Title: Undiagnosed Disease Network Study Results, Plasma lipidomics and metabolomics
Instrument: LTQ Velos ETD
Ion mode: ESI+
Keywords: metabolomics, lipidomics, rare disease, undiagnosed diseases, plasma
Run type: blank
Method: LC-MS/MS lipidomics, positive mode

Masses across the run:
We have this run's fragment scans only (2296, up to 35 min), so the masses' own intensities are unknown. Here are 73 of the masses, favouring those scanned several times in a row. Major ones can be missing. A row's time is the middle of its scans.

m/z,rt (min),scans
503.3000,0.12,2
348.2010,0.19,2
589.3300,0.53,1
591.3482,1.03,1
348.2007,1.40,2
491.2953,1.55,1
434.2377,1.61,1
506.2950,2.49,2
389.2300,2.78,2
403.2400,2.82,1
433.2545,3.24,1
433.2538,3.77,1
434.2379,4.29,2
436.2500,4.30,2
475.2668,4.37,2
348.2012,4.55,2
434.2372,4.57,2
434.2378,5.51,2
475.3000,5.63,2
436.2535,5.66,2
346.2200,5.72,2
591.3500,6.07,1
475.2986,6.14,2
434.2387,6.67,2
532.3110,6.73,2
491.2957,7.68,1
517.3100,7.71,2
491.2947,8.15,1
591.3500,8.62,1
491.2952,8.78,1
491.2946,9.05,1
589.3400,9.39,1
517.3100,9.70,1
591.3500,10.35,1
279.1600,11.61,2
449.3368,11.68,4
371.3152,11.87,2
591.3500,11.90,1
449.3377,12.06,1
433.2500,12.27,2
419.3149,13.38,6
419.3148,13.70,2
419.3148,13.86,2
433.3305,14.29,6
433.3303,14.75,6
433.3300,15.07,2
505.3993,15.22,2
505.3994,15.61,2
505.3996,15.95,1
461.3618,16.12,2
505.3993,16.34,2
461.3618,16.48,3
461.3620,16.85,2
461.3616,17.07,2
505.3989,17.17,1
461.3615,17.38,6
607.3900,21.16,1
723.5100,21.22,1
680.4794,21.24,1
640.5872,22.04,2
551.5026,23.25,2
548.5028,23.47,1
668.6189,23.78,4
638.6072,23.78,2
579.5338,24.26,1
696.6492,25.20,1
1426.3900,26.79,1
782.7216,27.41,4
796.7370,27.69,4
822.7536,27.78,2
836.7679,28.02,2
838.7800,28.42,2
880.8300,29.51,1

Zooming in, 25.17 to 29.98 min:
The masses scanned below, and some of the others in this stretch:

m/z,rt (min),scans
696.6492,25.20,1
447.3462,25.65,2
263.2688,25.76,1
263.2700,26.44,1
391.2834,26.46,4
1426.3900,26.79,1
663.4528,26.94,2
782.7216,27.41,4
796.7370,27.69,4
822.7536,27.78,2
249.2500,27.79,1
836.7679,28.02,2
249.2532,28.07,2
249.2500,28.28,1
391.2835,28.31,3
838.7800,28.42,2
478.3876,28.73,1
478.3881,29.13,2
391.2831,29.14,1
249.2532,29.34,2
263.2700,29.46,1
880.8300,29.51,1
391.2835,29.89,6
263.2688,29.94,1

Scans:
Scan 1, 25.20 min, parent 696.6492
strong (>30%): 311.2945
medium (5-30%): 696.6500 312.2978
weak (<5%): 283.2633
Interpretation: Best ion formula, uncertain: C43H86NO5+. Estimated probability 0.89.
Assigned peaks:
  696.6500 = C43H86NO5+ precursor
  311.2945 = C20H39O2+

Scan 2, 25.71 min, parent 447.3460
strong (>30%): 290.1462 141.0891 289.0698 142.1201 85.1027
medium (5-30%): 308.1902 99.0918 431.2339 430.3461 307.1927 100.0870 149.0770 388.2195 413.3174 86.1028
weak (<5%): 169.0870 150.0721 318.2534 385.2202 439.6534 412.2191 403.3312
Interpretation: Best ion formula, uncertain: C28H47O4+. A better scan would help confirm this. Some main peaks are unassigned, so the spectrum may be mixed.

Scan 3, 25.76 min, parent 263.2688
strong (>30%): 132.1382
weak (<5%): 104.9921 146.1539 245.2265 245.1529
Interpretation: Best ion formula, uncertain: C14H35N2O2+. Estimated probability 0.74.
Assigned peaks:
  132.1382 = C7H18NO+

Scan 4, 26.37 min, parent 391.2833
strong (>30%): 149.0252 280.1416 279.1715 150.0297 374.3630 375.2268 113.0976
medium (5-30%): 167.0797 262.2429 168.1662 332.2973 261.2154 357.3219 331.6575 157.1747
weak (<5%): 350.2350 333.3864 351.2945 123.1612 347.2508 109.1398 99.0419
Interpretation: The ion is C24H39O4+. A better scan would help confirm this. Some main peaks are unassigned, so the spectrum may be mixed.

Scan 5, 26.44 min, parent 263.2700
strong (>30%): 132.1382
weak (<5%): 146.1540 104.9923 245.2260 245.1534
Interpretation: Best ion formula, uncertain: C14H35N2O2+. Estimated probability 0.74.
Assigned peaks:
  132.1382 = C7H18NO+

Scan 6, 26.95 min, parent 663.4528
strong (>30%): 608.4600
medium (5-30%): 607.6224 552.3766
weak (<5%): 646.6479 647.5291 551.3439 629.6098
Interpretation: Best ion formula, uncertain: C42H64O4P+. A better scan would help confirm this. Some main peaks are unassigned, so the spectrum may be mixed.

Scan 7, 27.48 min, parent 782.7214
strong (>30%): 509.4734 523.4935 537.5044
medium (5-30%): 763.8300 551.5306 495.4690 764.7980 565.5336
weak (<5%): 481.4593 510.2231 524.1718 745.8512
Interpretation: The ion is C48H96NO6+. A better scan would help confirm this.

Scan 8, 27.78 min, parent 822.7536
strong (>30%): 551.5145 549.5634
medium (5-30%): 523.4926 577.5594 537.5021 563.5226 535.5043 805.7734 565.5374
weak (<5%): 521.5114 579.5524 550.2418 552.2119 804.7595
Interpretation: Best ion formula, uncertain: C51H100NO6+. A better scan would help confirm this.

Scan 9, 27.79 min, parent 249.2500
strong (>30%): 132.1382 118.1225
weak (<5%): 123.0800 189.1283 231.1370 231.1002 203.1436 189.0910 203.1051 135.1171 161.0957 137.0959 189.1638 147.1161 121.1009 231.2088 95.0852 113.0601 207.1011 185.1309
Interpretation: Formula: undetermined. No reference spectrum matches.

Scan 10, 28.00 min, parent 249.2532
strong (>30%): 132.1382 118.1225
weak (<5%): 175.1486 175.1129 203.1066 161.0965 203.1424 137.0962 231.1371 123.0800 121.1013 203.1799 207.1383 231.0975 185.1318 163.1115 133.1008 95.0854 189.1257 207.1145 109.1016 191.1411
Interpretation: By mass alone: 132.1382 C7H18NO+, 118.1225 C6H16NO+. Formula: undetermined. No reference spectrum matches.

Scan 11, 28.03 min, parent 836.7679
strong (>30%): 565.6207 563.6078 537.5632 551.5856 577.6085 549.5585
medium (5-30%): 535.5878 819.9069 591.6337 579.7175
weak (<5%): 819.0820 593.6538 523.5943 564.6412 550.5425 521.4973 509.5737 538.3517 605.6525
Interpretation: Best ion formula, uncertain: C52H102NO6+. A better scan would help confirm this.

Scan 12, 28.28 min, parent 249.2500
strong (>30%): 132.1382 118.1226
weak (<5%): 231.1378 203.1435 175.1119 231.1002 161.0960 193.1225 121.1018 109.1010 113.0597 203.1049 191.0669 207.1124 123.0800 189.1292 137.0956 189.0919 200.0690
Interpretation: Formula: undetermined. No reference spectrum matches.

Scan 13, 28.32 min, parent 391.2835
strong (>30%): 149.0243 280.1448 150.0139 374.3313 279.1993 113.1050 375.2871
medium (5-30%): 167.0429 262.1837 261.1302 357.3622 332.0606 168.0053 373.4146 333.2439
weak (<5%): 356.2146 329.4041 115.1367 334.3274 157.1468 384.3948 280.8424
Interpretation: Best ion formula, uncertain: C24H39O4+. Some main peaks are unassigned, so the spectrum may be mixed.

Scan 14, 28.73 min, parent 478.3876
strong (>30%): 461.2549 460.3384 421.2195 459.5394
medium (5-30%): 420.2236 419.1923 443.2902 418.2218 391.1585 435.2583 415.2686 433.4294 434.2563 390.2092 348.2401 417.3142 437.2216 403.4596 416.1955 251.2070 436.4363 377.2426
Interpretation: Best ion formula, uncertain: C29H52NO4+. A better scan would help confirm this.

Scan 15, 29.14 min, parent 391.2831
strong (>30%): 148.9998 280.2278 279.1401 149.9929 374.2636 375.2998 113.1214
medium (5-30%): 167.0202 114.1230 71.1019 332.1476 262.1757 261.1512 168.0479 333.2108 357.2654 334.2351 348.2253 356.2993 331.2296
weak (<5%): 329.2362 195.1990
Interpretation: Best ion formula, uncertain: C24H39O4+. A better scan would help confirm this. Some main peaks are unassigned, so the spectrum may be mixed.

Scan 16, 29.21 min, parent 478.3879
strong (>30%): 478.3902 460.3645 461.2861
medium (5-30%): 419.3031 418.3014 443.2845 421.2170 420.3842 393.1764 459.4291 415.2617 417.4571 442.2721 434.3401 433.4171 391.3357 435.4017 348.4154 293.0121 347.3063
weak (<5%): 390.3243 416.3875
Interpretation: Best ion formula, uncertain: C29H52NO4+. A better scan would help confirm this.

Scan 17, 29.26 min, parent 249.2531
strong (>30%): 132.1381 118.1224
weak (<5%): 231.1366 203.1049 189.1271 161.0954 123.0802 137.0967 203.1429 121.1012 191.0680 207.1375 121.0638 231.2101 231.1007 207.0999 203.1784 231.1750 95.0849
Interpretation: By mass alone: 132.1381 C7H18NO+, 118.1224 C6H16NO+. Formula: undetermined. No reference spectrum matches.

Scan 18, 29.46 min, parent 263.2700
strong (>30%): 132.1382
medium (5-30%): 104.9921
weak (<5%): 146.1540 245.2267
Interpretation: Best ion formula, uncertain: C14H35N2O2+. Estimated probability 0.74.
Assigned peaks:
  132.1382 = C7H18NO+

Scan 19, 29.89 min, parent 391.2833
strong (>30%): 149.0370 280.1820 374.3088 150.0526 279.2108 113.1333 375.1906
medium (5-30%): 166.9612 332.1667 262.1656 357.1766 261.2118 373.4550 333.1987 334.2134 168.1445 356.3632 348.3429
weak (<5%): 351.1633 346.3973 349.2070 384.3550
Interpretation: Best ion formula, uncertain: C24H39O4+. A better scan would help confirm this. Some main peaks are unassigned, so the spectrum may be mixed.

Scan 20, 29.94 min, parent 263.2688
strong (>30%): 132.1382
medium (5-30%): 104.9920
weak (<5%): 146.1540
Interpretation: Best ion formula, uncertain: C14H35N2O2+. Estimated probability 0.74.
Assigned peaks:
  132.1382 = C7H18NO+

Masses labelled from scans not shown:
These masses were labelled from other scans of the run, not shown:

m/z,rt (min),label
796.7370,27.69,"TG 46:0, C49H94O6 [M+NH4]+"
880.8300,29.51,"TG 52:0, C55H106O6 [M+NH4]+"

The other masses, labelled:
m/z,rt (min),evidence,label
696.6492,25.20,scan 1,tentatively C43H86NO5+
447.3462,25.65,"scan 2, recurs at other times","tentatively C28H47O4+ (the spectrum may be mixed) (perhaps background, or a peak's tail)"
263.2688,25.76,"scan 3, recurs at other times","tentatively C14H35N2O2+ (perhaps background, or a peak's tail)"
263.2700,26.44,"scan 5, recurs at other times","tentatively C14H35N2O2+ (perhaps background, or a peak's tail)"
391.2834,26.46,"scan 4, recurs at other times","probably C24H39O4+ (the spectrum may be mixed) (perhaps background, or a peak's tail)"
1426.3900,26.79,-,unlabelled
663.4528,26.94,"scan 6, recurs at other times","tentatively C42H64O4P+ (the spectrum may be mixed) (perhaps background, or a peak's tail)"
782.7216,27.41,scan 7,probably C48H96NO6+
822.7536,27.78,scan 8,tentatively C51H100NO6+
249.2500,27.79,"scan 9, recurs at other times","unlabelled (perhaps background, or a peak's tail)"
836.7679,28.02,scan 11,tentatively C52H102NO6+
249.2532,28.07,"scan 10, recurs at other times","unlabelled (perhaps background, or a peak's tail)"
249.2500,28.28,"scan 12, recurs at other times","unlabelled (perhaps background, or a peak's tail)"
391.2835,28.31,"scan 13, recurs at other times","tentatively C24H39O4+ (the spectrum may be mixed) (perhaps background, or a peak's tail)"
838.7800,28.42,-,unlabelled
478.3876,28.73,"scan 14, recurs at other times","tentatively C29H52NO4+ (perhaps background, or a peak's tail)"
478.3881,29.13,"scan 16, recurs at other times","tentatively C29H52NO4+ (perhaps background, or a peak's tail)"
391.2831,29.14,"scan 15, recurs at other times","tentatively C24H39O4+ (the spectrum may be mixed) (perhaps background, or a peak's tail)"
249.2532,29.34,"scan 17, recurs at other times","unlabelled (perhaps background, or a peak's tail)"
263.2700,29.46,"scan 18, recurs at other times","tentatively C14H35N2O2+ (perhaps background, or a peak's tail)"
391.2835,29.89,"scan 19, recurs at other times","tentatively C24H39O4+ (the spectrum may be mixed) (perhaps background, or a peak's tail)"
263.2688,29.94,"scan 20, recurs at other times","tentatively C14H35N2O2+ (perhaps background, or a peak's tail)"